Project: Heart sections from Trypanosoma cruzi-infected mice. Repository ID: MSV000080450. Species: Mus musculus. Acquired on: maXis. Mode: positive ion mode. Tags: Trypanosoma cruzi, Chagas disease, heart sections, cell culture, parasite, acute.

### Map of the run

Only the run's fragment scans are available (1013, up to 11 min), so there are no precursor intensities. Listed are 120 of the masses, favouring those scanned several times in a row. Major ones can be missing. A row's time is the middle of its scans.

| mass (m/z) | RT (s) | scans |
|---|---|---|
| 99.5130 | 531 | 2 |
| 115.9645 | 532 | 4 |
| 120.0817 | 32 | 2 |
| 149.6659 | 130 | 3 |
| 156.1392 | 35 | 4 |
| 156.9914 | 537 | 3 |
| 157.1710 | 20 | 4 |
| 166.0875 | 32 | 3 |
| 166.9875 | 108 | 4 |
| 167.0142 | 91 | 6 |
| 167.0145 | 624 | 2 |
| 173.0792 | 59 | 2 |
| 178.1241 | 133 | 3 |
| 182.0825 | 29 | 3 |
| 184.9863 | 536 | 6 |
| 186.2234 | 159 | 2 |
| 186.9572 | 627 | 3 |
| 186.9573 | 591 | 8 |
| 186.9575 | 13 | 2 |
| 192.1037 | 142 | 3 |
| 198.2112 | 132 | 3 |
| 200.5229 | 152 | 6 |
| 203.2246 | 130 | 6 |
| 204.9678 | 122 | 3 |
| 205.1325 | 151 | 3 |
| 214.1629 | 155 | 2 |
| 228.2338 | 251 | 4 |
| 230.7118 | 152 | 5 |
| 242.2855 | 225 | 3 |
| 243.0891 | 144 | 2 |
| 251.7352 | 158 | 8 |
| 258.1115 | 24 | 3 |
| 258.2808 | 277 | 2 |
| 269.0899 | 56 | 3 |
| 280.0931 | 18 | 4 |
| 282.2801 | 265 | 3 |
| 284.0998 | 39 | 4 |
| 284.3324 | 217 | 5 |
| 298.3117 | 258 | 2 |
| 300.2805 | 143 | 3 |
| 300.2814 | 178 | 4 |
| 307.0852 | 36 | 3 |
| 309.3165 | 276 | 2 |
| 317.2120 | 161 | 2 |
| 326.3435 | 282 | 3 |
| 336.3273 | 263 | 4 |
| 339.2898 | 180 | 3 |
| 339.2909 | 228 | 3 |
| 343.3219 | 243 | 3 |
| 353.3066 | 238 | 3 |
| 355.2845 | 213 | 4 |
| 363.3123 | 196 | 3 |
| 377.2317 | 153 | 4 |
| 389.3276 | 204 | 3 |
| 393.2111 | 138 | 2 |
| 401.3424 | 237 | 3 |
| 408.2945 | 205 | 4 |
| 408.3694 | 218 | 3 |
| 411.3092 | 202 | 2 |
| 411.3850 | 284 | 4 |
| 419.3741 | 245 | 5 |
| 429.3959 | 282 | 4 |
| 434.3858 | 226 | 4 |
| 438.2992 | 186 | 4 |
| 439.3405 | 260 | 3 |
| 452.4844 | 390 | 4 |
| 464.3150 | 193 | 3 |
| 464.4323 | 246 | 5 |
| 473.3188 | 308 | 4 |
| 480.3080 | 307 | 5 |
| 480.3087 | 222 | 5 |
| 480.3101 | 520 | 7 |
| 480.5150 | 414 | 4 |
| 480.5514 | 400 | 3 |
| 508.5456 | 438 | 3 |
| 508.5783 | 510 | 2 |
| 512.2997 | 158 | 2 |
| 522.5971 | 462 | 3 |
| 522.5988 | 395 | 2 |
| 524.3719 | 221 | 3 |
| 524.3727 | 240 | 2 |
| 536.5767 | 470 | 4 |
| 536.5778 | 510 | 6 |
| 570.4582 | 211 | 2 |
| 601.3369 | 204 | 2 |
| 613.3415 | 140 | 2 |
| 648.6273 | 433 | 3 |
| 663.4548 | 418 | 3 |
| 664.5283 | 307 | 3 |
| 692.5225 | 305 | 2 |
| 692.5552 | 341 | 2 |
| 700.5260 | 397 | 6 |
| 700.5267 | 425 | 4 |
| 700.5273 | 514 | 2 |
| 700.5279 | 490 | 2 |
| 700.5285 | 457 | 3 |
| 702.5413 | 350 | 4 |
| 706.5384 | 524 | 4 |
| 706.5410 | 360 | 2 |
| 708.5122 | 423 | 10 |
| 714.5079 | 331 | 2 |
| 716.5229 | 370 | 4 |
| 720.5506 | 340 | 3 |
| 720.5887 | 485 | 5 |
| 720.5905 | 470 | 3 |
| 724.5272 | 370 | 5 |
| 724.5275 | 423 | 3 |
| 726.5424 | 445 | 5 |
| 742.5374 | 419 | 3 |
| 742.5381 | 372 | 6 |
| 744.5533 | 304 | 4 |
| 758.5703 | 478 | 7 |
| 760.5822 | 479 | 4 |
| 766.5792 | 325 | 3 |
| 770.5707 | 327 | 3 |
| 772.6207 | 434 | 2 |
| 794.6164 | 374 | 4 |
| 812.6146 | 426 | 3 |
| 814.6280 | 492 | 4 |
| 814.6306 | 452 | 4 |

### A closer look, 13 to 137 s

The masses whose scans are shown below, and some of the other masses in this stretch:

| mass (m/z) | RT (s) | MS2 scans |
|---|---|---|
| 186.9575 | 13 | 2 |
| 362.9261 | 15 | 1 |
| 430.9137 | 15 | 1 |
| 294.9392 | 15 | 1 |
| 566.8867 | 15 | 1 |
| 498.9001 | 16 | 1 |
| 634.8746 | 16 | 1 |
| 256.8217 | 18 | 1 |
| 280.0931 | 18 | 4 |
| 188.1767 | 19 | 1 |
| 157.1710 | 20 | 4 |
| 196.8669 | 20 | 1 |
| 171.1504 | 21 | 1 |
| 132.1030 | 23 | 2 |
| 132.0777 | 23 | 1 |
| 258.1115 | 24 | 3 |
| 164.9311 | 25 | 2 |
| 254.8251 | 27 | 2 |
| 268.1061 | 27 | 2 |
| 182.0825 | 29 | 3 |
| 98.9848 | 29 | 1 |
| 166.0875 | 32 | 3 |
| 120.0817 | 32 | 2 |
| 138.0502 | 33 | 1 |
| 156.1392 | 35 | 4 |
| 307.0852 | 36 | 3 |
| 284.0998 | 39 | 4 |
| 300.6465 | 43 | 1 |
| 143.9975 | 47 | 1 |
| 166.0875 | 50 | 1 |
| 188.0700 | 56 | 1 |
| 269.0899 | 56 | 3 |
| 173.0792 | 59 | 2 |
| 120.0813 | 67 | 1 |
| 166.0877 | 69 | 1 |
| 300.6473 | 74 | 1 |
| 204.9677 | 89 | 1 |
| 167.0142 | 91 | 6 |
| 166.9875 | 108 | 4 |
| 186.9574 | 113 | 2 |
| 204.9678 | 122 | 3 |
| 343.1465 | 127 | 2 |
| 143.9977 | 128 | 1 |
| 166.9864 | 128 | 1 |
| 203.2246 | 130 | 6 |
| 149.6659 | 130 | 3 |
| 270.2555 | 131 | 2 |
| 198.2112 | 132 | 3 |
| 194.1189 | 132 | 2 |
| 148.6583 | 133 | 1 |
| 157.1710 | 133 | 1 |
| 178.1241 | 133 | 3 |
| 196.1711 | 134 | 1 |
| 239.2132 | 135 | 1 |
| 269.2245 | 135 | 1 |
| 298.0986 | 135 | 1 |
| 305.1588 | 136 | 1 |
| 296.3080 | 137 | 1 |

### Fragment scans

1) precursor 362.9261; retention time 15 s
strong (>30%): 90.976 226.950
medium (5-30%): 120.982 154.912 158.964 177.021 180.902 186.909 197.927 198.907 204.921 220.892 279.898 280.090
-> Reads as salt cluster ion. Estimated probability 0.80.

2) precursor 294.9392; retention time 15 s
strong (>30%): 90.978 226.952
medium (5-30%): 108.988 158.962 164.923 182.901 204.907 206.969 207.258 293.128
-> Reads as salt cluster ion. Estimated probability 0.97.

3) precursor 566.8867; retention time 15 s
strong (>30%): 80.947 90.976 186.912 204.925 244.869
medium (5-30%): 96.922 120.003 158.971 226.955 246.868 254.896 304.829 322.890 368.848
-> Reads as salt cluster ion. This scan alone may not settle the call. Estimated probability 0.62.

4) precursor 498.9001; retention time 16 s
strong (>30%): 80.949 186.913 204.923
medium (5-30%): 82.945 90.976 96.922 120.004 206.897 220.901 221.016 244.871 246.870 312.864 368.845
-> Reads as salt cluster ion. This scan alone may not settle the call. Estimated probability 0.93.

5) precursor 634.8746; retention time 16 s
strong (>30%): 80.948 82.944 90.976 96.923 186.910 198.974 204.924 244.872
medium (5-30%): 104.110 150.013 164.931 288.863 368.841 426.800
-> Reads as salt cluster ion. This scan alone may not settle the call. Estimated probability 0.77.

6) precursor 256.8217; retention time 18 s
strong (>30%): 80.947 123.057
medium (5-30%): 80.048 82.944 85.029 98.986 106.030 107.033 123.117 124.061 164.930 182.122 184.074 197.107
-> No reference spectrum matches. Formula: undetermined.

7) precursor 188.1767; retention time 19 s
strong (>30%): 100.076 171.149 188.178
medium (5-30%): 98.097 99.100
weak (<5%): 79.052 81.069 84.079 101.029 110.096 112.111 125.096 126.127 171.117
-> Ion C9H22N3O+, likely [M+H]+ of C9H21N3O; structure open. Estimated probability 0.96.
Peaks:
188.178: C9H22N3O+ (precursor)
171.149: C9H19N2O+ (loss of NH3)
112.111: C7H14N+ (loss of C2H8N2O)
110.096: C7H12N+
100.076: C5H10NO+ (loss of C4H12N2)
98.097: C6H12N+ (loss of C3H10N2O)

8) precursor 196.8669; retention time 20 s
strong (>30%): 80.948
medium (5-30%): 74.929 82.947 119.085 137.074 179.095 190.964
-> Reads as inorganic or metal-containing ion. Estimated probability 0.80.

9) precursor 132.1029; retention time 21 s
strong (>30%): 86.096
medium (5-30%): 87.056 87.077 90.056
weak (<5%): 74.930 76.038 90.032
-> [M+H]+ of C6H13NO2; a weak lead is Leucine, CC(C)CC(N)C(=O)O or something close to it. Estimated probability 0.54. Class: Carboxylic acids and derivatives.
Peaks:
90.056: C3H8NO2+ (loss of C3H6)
86.096: C5H12N+ (loss of CH2O2)

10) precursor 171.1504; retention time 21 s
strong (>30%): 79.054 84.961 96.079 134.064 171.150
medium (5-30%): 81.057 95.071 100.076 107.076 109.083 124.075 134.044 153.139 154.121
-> Comes out with scan 7, and together they fit one molecule, C9H21N3O, as [M+H]+ there and [M+H-NH3]+ here. The ion is then C9H19N2O+.

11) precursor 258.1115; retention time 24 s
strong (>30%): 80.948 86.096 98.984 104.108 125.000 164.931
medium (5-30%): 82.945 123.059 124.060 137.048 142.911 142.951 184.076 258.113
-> Ion formula C8H21NO6P+; adduct and structure open. Estimated probability 1.00. Class: Glycerophospholipids.
Peaks:
258.113: C8H21NO6P+ (precursor)
104.108: C5H14NO+
98.984: H4O4P+
86.096: C5H12N+

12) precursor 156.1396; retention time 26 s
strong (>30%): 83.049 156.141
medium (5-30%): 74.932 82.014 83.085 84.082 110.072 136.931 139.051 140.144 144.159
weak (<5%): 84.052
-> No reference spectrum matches. Ranked ion formulas (unconfirmed): C9H18NO+ 0.31. Low-mass fragments fit 140.144 C9H18N+, 84.082 C5H10N+, 83.085 C6H11+.

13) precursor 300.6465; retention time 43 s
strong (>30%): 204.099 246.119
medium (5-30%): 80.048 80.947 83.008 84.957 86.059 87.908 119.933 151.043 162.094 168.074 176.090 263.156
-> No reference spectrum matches. Formula: undetermined. Low-mass fragments fit 86.059 C4H8NO+.

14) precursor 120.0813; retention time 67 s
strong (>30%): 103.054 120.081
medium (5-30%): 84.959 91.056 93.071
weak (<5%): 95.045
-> Ion formula C8H10N+; adduct and structure open. May be an in-source fragment. Estimated probability 1.00.
Peaks:
120.081: C8H10N+ (precursor)
103.054: C8H7+ (loss of NH3)
93.071: C7H9+ (loss of HCN)
91.056: C7H7+ (loss of CH3N)

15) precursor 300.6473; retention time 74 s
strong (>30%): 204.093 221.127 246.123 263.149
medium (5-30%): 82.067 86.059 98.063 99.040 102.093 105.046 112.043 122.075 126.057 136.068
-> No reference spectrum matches. Formula: undetermined. Low-mass fragments fit 86.059 C4H8NO+, 82.067 C5H8N+.

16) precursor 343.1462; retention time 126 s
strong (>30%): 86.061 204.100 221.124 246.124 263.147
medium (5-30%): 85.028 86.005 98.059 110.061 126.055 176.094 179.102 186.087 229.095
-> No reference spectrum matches. Formula: undetermined. Low-mass fragments fit 86.061 C4H8NO+.

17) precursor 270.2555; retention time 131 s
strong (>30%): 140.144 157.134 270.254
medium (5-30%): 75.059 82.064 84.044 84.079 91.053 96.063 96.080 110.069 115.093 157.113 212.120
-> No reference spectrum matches. Ranked ion formulas (unconfirmed): C15H32N3O+ 0.08. Low-mass fragments fit 140.144 C9H18N+, 84.079 C5H10N+. Possible markers: 84.079 (lysine or pipecolate immonium).

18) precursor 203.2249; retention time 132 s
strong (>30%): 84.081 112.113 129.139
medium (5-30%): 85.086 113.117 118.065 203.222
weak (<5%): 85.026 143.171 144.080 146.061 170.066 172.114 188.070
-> Ion formula C10H27N4+; adduct and structure open. Estimated probability 0.91. Class: Organonitrogen compounds. This scan alone may not settle the call.
Peaks:
203.222: C10H27N4+ (precursor)
129.139: C7H17N2+ (loss of C3H10N2)
84.081: C5H10N+

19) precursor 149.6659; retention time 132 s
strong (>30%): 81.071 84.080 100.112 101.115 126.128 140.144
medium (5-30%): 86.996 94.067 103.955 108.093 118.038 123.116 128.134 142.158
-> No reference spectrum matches. Formula: undetermined.

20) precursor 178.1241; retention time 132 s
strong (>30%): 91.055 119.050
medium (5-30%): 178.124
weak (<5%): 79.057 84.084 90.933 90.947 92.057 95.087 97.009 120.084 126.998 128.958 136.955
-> Ion formula C11H16NO+; adduct and structure open. This scan alone may not settle the call. Estimated probability 0.98.
Peaks:
178.124: C11H16NO+ (precursor)
119.050: C8H7O+ (loss of C3H9N)
91.055: C7H7+ (loss of C4H9NO)
Structure candidates for C11H16NO [M]+, most likely first:
(2-formylphenyl)methyl-trimethylazanium, C[N+](C)(C)Cc1ccccc1C=O (0.18)
trimethyl(phenacyl)azanium, C[N+](C)(C)CC(=O)c1ccccc1 (0.16)
trimethyl-(4-methylbenzoyl)azanium, Cc1ccc(C(=O)[N+](C)(C)C)cc1 (0.10)
not listed (0.56)

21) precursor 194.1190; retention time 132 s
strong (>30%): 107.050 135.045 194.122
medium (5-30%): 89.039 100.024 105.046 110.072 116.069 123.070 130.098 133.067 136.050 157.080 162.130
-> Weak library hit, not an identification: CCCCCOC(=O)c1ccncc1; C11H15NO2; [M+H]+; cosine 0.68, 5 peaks. Ranked ion formulas (unconfirmed): C11H16NO2+ 0.39. Precursor loses C3H9N to 135.045. Low-mass fragments fit 89.039 C7H5+.

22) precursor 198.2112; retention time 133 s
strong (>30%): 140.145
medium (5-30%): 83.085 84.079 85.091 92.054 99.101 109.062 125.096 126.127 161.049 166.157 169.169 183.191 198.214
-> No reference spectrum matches. Formula: undetermined. Low-mass fragments fit 140.145 C9H18N+.

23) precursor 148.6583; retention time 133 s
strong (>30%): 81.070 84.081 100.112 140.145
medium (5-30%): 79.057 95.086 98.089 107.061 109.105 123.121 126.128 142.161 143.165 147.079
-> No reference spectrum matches. Formula: undetermined.

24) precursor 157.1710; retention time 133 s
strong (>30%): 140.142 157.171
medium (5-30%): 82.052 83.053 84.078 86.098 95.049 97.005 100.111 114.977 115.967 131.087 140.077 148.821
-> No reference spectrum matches. Ranked ion formulas (unconfirmed): C9H21N2+ 0.62. The first would be C9H20N2 as [M+H]+. Under C9H21N2+: fragment formulas: 140.142 C9H18N+, 100.111 C6H14N+, 86.098 C5H12N+.

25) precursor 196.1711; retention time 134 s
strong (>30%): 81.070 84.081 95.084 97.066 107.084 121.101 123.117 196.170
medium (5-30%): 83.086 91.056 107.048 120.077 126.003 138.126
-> Tentative composition C12H22NO+. Estimated probability 0.77.
Peaks:
196.170: C12H22NO+ (precursor)
138.126: C9H16N+ (loss of C3H6O)
123.117: C9H15+ (loss of C3H7NO)
121.101: C9H13+ (loss of C3H9NO)
107.048: C7H7O+
97.066: C6H9O+ (loss of C6H13N)
95.084: C7H11+
91.056: C7H7+
84.081: C5H10N+
83.086: C6H11+
81.070: C6H9+
Structure candidates for C12H21NO [M+H]+, most likely first:
1,3-dimethyl-2-oxatricyclo[5.3.1.03,8]undecan-9-amine, CC12CC(N)C3C(CCCC3(C)O1)C2 (0.06)
5-ethyl-9-methyl-2,3,4,5,8,9-hexahydro-1H-azecin-10-one, CCC1C=CCC(C)C(=O)NCCC1 (0.05)
Cornifronin A, CCCCC(C)C=C(C)C=CC(N)=O (0.05)
not listed (0.84)

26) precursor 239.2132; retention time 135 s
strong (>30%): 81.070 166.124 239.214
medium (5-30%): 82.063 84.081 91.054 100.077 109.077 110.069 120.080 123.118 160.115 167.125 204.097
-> Tentative composition C14H27N2O+. Estimated probability 0.57.
Peaks:
239.214: C14H27N2O+ (precursor)
166.124: C10H16NO+ (loss of C4H11N)
123.118: C9H15+
120.080: C8H10N+
109.077: C6H9N2+
100.077: C5H10NO+
91.054: C7H7+
84.081: C5H10N+
82.063: C5H8N+
81.070: C6H9+

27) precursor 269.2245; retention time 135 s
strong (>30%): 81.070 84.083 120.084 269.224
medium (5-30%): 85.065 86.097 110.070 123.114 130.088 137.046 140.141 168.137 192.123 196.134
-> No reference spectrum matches. Formula: undetermined. Low-mass fragments fit 86.097 C5H12N+, 84.083 C5H10N+. Possible markers: 86.097 (leucine or isoleucine immonium), 84.083 (lysine or pipecolate immonium).

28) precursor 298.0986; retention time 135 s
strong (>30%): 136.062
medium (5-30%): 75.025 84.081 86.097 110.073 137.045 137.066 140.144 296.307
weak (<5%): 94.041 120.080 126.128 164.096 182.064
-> [M+H]+ of C11H15N5O3S; a weak lead is 5'-methylthioadenosine, CSCC1OC(n2cnc3c(N)ncnc32)C(O)C1O or something close to it. Estimated probability 0.56. Class: 5'-deoxyribonucleosides.
Peaks:
182.064: C9H12NOS+
137.045: C5H5N4O+
136.062: C5H6N5+
126.128: C8H16N+
120.080: C8H10N+
94.041: C4H4N3+
86.097: C5H12N+
84.081: C5H10N+
75.025: C3H7S+
Structure candidates for C11H15N5O3S [M+H]+, most likely first:
5'-methylthioadenosine, CSCC1OC(n2cnc3c(N)ncnc32)C(O)C1O (0.36)
CSC1C(O)C(CO)OC1n1cnc2c(N)ncnc21 (0.05)
CSC1C(CO)OC(n2cnc3c(N)ncnc32)C1O (0.03)
not listed (0.56)

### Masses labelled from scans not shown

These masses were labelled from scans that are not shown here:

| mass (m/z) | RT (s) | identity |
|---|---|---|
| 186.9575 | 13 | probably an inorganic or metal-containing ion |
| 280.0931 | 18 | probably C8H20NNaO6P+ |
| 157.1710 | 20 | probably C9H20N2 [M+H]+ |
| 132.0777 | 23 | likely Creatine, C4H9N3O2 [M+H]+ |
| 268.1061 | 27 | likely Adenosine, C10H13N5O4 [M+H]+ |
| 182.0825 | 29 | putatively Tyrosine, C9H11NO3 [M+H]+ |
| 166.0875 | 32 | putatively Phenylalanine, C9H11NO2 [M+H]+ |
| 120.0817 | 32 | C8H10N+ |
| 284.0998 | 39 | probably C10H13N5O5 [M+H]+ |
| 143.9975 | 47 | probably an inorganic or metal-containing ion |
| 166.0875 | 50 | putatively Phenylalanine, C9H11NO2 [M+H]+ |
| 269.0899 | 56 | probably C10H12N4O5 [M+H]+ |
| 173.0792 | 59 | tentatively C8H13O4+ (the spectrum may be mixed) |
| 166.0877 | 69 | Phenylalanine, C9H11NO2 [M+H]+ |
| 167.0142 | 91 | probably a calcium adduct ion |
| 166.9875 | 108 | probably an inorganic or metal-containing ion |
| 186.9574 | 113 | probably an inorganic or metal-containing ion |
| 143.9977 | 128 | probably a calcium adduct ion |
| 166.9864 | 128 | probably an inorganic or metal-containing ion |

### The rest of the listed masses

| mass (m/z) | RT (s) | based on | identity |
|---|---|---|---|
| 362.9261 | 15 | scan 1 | probably a salt cluster ion |
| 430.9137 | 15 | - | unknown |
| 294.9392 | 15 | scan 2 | probably a salt cluster ion |
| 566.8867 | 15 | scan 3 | probably a salt cluster ion |
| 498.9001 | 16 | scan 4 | probably a salt cluster ion |
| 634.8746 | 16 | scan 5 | probably a salt cluster ion |
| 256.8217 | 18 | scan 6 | unknown |
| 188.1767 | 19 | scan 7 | probably C9H21N3O [M+H]+ |
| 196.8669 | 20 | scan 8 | probably an inorganic or metal-containing ion |
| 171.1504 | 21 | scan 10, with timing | probably [M+H-NH3]+ of the molecule that gives 188.1767 (C9H21N3O) |
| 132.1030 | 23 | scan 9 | tentatively Leucine or an isomer, C6H13NO2 [M+H]+ |
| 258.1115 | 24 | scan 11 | C8H21NO6P+ |
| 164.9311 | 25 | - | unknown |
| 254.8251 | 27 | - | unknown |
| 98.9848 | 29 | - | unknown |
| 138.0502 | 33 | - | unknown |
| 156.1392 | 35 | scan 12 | unknown |
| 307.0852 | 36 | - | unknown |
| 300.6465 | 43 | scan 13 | unknown |
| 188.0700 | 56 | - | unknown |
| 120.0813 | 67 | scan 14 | C8H10N+ |
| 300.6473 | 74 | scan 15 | unknown |
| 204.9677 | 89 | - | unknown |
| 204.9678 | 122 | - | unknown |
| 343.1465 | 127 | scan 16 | unknown |
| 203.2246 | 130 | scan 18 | probably C10H27N4+ |
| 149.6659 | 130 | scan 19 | unknown |
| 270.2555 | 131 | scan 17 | unknown |
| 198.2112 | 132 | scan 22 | unknown |
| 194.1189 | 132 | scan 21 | unknown |
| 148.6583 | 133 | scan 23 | unknown |
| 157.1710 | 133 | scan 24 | unknown |
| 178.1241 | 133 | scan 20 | probably C11H16NO+ |
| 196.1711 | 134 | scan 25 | tentatively C12H22NO+ |
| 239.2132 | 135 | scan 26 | tentatively C14H27N2O+ |
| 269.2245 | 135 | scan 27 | unknown |
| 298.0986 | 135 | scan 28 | tentatively 5'-methylthioadenosine or an isomer, C11H15N5O3S [M+H]+ |
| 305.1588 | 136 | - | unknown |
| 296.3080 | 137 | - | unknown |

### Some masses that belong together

- At 19 s, 2 masses probably come from one molecule, C9H21N3O: 188.1767 [M+H]+ and 171.1504 [M+H-NH3]+.